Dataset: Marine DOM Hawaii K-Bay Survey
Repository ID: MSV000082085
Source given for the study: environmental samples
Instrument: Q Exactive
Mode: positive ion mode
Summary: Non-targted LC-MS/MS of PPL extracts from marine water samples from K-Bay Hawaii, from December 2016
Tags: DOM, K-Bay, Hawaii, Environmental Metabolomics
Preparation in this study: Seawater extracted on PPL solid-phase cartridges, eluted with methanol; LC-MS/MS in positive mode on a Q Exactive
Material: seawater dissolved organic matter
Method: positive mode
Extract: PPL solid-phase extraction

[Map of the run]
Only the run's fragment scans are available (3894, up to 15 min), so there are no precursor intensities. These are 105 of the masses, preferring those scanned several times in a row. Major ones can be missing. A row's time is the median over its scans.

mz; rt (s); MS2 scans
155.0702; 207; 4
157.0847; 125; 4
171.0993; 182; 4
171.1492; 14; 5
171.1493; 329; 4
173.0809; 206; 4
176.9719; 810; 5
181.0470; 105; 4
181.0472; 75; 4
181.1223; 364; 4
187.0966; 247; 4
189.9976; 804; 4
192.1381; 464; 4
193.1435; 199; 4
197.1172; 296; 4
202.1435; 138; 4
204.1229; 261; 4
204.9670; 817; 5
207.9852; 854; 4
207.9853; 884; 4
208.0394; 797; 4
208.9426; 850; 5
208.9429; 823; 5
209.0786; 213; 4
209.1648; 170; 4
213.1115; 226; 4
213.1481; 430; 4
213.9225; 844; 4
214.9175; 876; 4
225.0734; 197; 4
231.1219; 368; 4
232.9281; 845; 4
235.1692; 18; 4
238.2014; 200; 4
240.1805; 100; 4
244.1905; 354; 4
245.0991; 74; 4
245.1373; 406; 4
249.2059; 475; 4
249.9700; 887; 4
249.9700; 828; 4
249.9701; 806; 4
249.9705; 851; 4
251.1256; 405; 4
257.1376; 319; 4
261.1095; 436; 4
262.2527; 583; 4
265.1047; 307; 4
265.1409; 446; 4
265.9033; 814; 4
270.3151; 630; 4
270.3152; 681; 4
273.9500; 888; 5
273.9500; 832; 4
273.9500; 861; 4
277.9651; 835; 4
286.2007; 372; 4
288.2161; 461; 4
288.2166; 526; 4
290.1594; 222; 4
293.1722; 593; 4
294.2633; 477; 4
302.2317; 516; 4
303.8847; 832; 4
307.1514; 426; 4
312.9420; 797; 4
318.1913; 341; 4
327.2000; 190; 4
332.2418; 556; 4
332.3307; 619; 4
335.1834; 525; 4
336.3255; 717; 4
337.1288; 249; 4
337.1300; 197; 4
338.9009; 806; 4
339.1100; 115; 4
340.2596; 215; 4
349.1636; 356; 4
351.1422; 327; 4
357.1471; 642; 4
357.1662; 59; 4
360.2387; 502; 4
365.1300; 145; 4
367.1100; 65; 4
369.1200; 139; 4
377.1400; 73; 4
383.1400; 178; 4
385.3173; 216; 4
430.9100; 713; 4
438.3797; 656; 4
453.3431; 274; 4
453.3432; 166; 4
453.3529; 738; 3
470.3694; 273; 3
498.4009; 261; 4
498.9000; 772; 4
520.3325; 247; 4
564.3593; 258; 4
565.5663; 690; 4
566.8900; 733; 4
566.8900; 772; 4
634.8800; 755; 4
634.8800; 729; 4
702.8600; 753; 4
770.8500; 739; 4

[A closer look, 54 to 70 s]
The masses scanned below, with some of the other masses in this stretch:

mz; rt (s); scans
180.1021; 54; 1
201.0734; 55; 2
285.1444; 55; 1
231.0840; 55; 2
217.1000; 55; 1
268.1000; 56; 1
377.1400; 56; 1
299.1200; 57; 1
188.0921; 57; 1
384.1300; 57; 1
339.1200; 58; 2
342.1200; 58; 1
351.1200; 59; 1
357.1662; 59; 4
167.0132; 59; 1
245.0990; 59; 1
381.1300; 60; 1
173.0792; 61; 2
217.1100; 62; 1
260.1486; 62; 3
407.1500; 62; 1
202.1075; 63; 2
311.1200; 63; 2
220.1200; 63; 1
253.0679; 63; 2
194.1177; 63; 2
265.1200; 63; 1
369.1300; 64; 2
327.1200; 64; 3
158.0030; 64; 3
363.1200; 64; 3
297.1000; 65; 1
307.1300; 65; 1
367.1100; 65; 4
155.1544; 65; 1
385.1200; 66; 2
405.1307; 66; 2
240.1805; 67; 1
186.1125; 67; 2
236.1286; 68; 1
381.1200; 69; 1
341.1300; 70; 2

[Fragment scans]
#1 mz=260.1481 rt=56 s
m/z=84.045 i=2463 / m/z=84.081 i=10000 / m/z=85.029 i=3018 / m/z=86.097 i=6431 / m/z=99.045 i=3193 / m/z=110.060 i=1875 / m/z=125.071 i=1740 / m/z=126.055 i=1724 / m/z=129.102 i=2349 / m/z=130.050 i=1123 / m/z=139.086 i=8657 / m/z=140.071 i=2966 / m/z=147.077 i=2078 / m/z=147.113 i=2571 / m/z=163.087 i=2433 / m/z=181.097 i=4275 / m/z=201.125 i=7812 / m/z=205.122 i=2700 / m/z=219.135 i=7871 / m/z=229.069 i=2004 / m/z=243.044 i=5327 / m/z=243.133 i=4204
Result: Small ions: 130.050 C5H8NO3+, 125.071 C6H9N2O+, 99.045 C5H7O2+, 86.097 C5H12N+, 85.029 C4H5O2+, 84.081 C5H10N+, 84.045 C4H6NO+.

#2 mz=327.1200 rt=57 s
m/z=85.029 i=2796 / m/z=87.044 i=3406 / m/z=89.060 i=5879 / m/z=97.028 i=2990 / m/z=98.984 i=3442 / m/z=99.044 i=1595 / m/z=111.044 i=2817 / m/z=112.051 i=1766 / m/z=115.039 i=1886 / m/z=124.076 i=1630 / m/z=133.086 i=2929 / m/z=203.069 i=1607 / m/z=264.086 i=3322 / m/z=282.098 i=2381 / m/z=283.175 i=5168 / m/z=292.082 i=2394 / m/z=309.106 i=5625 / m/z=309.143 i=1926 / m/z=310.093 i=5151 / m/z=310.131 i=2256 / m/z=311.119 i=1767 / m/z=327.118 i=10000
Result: Mass differences fit NH3 to 310.093, H2O + NH3 to 292.082, CH3NO to 282.098. Small ions: 124.076 C7H10NO+, 115.039 C5H7O3+, 89.060 C4H9O2+, 87.044 C4H7O2+, 85.029 C4H5O2+.

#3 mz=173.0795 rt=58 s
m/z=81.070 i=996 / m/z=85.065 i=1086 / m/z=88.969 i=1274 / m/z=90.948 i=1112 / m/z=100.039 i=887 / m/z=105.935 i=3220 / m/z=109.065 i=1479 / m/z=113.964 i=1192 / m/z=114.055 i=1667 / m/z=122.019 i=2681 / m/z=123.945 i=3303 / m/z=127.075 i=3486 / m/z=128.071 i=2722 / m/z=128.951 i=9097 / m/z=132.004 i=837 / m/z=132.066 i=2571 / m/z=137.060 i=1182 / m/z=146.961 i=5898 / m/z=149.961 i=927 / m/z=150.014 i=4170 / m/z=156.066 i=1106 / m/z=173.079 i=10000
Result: Best ion formula, uncertain: C6H14NaO4+. This spectrum alone may not be enough to confirm it. Some main peaks are unassigned, so the spectrum may be mixed.

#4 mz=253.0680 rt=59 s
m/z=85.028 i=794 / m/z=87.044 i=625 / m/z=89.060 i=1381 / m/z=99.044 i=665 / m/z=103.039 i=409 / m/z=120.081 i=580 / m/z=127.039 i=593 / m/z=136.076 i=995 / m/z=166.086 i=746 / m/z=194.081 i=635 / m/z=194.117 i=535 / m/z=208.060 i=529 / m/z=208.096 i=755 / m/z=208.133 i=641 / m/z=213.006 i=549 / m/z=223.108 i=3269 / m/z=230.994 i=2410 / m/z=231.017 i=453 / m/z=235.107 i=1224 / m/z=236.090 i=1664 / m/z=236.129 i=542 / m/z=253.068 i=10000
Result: Small ions: 103.039 C4H7O3+, 89.060 C4H9O2+, 87.044 C4H7O2+, 85.028 C4H5O2+.

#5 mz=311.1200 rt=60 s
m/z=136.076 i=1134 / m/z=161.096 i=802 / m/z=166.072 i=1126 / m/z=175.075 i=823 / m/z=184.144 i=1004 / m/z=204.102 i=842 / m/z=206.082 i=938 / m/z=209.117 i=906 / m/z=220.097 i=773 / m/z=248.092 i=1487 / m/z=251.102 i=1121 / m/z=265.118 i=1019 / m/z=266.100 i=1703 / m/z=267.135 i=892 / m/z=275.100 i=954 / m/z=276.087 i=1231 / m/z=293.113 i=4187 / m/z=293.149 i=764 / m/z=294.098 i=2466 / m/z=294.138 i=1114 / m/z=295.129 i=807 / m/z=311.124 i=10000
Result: Mass differences fit 2 H2O to 275.100.

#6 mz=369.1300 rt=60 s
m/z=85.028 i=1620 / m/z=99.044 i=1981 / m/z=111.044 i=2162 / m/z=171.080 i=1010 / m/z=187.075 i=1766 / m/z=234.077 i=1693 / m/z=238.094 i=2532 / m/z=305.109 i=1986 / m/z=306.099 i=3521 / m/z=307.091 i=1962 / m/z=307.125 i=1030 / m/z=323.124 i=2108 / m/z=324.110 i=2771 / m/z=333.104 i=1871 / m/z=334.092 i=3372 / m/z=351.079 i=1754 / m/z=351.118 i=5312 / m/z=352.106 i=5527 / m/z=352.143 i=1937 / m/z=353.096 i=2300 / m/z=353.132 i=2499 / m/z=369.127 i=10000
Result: Mass differences fit CH3NO to 324.110, CH2O2 to 323.124. Formula candidates: C17H25N2O3S2+, score 0.50. If right, neutral C17H24N2O3S2, [M+H]+. If C17H25N2O3S2+: assigned ions: 352.106 C17H22NO3S2+, 351.118 C17H23N2O2S2+, 334.092 C17H20NO2S2+, 324.110 C16H22NO2S2+, 323.124 C16H23N2OS2+, 306.099 C16H20NOS2+, 238.094 C9H20NO2S2+, 187.075 C12H11O2+, 171.080 C12H11O+, 111.044 C6H7O2+, 99.044 C5H7O2+, 85.028 C4H5O2+.

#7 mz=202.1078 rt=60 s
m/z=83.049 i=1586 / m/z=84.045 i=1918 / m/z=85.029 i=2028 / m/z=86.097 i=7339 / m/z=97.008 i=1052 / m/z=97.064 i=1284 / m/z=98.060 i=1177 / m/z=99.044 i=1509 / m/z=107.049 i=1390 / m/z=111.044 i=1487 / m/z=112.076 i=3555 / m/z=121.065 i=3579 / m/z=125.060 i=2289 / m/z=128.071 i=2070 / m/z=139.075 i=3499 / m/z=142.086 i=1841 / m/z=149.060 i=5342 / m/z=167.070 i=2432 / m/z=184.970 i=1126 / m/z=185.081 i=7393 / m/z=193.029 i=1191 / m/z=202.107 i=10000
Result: Ion formula C9H16NO4+; adduct and structure open.
Peak formulas, by exact mass: 83.049 C5H7O+; 84.045 C4H6NO+; 85.029 C4H5O2+; 86.097 C5H12N+; 97.064 C6H9O+; 98.060 C5H8NO+; 99.044 C5H7O2+; 107.049 C7H7O+; 111.044 C6H7O2+; 112.076 C6H10NO+; 121.065 C8H9O+; 125.060 C7H9O2+; 128.071 C6H10NO2+; 139.075 C8H11O2+; 142.086 C7H12NO2+; 149.060 C9H9O2+; 167.070 C9H11O3+; 185.081 C9H13O4+; 202.107 precursor

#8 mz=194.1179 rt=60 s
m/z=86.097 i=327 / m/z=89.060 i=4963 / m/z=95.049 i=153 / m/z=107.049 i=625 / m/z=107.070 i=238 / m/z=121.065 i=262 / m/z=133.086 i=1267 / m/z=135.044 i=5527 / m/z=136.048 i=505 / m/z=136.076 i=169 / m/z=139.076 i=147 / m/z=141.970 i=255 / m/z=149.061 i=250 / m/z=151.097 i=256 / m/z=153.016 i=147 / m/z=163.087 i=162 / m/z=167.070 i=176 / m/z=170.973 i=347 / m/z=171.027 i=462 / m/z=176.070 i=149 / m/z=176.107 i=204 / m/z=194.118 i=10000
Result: Ion formula C11H16NO2+; adduct and structure open.
Peak formulas, by exact mass: 86.097 C5H12N+; 107.049 C7H7O+; 121.065 C8H9O+; 135.044 C8H7O2+; 149.061 C9H9O2+; 194.118 precursor

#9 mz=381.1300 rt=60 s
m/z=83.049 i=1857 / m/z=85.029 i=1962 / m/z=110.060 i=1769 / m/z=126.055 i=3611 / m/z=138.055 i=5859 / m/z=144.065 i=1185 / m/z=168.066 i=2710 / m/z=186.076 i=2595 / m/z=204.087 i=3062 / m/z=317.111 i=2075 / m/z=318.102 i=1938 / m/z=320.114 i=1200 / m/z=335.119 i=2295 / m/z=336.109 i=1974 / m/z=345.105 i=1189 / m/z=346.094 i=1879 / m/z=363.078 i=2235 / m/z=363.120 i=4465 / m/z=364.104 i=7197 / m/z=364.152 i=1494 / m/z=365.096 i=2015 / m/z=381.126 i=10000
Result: Mass differences fit NH3 to 364.104, H2O to 363.120, H2O + NH3 to 346.094, CH3NO to 336.109. Formula candidates: C17H21N2O8+, score 0.82. If right, neutral C17H20N2O8, [M+H]+. If C17H21N2O8+: fragments: 364.104 C17H18NO8+, 363.120 C17H19N2O7+, 346.094 C17H16NO7+, 336.109 C16H18NO7+, 320.114 C16H18NO6+, 204.087 C8H14NO5+, 186.076 C8H12NO4+, 168.066 C8H10NO3+, 144.065 C6H10NO3+, 138.055 C7H8NO2+, 126.055 C6H8NO2+, 110.060 C6H8NO+, 85.029 C4H5O2+, 83.049 C5H7O+.

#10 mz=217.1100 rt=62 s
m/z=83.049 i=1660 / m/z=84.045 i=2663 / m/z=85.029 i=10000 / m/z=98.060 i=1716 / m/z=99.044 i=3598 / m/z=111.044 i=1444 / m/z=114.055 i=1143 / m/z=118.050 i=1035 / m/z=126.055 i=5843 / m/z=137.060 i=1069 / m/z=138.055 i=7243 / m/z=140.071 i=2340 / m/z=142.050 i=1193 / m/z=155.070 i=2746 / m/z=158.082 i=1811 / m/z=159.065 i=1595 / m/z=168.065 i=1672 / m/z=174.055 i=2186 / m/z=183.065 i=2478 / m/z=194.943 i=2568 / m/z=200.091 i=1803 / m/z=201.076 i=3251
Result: Small ions: 84.045 C4H6NO+, 83.049 C5H7O+.

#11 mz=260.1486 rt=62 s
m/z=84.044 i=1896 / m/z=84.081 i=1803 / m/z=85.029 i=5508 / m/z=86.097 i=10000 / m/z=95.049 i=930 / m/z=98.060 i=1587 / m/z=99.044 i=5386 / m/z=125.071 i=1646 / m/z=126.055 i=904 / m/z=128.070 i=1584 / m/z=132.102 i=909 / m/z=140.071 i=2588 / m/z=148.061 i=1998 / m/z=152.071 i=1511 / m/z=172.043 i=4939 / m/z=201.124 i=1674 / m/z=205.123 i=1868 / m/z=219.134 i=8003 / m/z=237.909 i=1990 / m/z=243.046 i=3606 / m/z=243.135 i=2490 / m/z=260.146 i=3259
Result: Lipid: CAR 5:1;O (C12H21NO5, [M+H]+).
Peak formulas, by exact mass: 84.044 C4H6NO+; 84.081 C5H10N+; 85.029 C4H5O2+; 86.097 C5H12N+; 95.049 C6H7O+; 98.060 C5H8NO+; 99.044 C5H7O2+; 126.055 C6H8NO2+; 128.070 C6H10NO2+; 132.102 C6H14NO2+; 140.071 C7H10NO2+; 148.061 C5H10NO4+

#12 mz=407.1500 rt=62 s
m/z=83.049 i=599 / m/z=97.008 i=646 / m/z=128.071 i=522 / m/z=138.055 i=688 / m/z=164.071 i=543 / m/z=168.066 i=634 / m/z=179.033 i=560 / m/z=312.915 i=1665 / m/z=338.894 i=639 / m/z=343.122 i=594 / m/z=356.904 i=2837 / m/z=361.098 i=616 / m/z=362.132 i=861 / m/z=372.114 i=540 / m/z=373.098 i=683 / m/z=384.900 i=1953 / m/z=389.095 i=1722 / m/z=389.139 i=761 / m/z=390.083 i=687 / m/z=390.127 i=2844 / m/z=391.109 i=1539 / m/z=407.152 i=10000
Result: Best ion formula, uncertain: C25H19N4O2+. This scan alone may not settle the call.

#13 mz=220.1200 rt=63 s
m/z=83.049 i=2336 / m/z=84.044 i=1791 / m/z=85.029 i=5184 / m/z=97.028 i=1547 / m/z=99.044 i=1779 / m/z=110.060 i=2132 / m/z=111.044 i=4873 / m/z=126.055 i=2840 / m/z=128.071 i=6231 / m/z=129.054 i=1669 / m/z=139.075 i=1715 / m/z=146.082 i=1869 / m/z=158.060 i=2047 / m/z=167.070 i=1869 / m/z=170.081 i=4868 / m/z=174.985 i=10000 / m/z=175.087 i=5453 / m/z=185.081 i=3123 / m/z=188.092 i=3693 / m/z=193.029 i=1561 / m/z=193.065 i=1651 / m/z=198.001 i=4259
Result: Small ions: 146.082 C6H12NO3+, 85.029 C4H5O2+, 84.044 C4H6NO+, 83.049 C5H7O+.

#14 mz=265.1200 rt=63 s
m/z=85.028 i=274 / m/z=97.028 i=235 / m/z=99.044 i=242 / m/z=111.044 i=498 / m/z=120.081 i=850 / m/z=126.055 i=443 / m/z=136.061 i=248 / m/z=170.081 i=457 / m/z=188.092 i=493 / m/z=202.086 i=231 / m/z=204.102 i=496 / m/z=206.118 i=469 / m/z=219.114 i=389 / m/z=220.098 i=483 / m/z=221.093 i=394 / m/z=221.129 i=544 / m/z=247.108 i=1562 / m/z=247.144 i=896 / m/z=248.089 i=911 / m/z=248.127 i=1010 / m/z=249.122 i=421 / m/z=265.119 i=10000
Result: C13H17N2O4+; most likely C13H16N2O4 as [M+H]+. No structure assigned.
Peak formulas, by exact mass: 85.028 C4H5O2+; 97.028 C5H5O2+; 99.044 C5H7O2+; 111.044 C6H7O2+; 120.081 C8H10N+; 126.055 C6H8NO2+; 136.061 C4H10NO4+; 170.081 C8H12NO3+; 188.092 C8H14NO4+; 202.086 C12H12NO2+; 204.102 C12H14NO2+; 206.118 C12H16NO2+; 220.098 C12H14NO3+; 221.093 C11H13N2O3+; 221.129 C12H17N2O2+; 247.108 C13H15N2O3+; 265.119 precursor

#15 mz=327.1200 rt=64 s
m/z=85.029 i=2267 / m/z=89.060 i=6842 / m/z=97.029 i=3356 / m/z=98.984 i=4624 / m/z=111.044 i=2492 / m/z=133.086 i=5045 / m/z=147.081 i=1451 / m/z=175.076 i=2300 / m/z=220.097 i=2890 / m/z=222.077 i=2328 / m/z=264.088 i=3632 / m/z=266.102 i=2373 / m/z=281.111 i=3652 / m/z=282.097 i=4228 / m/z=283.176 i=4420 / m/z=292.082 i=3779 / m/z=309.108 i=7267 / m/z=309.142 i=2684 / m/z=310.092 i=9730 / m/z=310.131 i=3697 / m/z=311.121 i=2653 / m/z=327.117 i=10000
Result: Mass differences fit NH3 to 310.092. Small ions: 133.086 C6H13O3+, 111.044 C6H7O2+, 97.029 C5H5O2+, 89.060 C4H9O2+, 85.029 C4H5O2+. Formula candidates: C14H19N2O7+, score 0.42.

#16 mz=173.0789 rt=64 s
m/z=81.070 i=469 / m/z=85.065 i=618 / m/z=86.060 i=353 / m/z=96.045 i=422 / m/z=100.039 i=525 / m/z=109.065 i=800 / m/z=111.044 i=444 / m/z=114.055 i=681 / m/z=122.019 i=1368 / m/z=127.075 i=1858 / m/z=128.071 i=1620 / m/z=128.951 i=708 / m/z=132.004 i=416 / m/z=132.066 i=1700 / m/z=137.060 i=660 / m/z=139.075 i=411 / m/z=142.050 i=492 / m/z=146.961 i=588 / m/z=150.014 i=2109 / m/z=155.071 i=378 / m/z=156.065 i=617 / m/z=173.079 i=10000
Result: Best ion formula, uncertain: C6H14NaO4+. This spectrum alone may not be enough to confirm it.

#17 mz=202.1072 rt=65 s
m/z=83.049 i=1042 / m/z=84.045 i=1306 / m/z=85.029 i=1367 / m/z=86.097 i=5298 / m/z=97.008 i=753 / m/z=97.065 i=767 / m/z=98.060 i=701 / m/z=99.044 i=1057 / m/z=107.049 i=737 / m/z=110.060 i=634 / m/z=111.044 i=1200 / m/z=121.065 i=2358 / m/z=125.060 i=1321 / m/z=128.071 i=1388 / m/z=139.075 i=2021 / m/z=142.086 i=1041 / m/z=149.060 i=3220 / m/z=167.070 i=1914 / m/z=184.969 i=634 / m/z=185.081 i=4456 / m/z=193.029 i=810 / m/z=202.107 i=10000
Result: Ion formula C9H16NO4+; adduct and structure open.
Peak formulas, by exact mass: 83.049 C5H7O+; 84.045 C4H6NO+; 85.029 C4H5O2+; 86.097 C5H12N+; 97.065 C6H9O+; 98.060 C5H8NO+; 99.044 C5H7O2+; 107.049 C7H7O+; 110.060 C6H8NO+; 111.044 C6H7O2+; 121.065 C8H9O+; 125.060 C7H9O2+; 128.071 C6H10NO2+; 139.075 C8H11O2+; 142.086 C7H12NO2+; 149.060 C9H9O2+; 167.070 C9H11O3+; 185.081 C9H13O4+; 202.107 precursor

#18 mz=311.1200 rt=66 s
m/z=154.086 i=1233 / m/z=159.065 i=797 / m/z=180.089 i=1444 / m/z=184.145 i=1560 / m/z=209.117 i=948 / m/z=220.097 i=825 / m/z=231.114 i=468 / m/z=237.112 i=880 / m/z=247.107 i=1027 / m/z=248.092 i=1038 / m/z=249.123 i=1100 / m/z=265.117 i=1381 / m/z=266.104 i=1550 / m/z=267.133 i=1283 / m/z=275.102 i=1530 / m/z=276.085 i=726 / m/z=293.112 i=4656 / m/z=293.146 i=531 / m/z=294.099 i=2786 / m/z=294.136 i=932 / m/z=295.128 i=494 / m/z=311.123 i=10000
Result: No confident match or formula.

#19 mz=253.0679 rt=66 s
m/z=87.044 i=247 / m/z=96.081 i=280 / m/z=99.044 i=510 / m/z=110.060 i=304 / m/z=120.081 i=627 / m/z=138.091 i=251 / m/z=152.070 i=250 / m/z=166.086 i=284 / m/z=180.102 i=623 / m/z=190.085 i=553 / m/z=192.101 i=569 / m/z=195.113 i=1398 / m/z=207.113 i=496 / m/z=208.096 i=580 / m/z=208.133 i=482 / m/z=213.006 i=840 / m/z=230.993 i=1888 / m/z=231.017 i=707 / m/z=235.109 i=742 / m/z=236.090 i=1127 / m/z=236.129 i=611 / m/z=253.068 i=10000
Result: Small ions: 87.044 C4H7O2+.

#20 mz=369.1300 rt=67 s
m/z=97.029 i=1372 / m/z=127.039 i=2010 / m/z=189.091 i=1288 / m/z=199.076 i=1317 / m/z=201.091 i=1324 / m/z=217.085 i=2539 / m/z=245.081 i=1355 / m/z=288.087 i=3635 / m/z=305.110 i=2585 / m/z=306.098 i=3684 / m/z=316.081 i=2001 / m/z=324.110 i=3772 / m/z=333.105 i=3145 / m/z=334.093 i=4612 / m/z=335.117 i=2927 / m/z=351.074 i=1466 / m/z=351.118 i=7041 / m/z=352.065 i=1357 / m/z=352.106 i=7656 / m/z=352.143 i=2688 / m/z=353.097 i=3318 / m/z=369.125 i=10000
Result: Mass differences fit H2O + NH3 to 334.093, CH3NO to 324.110. Formula candidates: C17H25N2O3S2+, score 0.27.

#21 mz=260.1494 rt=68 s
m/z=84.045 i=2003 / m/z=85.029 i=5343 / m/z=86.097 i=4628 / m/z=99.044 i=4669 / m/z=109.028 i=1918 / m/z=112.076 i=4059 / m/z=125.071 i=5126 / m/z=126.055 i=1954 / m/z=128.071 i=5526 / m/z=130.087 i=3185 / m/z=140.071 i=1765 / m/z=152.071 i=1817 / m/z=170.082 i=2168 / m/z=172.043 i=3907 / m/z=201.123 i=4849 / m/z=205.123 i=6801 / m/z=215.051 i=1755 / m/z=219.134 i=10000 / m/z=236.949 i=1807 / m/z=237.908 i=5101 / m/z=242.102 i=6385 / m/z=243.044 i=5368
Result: Best ion formula, uncertain: C12H22NO5+. This spectrum alone may not be enough to confirm it.

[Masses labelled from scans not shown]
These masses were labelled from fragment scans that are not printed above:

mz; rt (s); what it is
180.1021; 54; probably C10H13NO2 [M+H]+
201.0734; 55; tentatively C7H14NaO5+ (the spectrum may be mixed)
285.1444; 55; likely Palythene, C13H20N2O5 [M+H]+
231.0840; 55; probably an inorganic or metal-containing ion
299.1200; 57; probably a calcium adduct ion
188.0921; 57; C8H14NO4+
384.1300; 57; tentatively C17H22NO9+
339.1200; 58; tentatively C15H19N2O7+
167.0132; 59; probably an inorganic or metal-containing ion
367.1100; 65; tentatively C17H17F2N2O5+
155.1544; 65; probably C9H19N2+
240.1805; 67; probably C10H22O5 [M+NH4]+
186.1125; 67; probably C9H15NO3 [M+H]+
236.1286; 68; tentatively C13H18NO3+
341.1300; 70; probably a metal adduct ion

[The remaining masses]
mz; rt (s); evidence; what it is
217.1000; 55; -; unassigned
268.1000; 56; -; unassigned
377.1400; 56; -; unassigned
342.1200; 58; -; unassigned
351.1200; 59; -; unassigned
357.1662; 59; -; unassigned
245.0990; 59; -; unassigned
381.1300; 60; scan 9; unassigned
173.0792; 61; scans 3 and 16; tentatively C6H14NaO4+ (the spectrum may be mixed)
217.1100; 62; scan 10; unassigned
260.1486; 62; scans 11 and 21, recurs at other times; CAR 5:1;O, C12H21NO5 [M+H]+ (perhaps background, or a peak's tail)
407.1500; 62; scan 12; tentatively C25H19N4O2+
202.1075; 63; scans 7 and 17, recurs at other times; C9H16NO4+ (perhaps background, or a peak's tail)
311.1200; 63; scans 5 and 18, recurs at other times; unassigned (perhaps background, or a peak's tail)
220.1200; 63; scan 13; unassigned
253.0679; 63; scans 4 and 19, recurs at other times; unassigned (perhaps background, or a peak's tail)
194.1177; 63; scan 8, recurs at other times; C11H16NO2+ (perhaps background, or a peak's tail)
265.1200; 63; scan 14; probably C13H16N2O4 [M+H]+
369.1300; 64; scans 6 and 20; unassigned
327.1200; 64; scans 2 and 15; unassigned
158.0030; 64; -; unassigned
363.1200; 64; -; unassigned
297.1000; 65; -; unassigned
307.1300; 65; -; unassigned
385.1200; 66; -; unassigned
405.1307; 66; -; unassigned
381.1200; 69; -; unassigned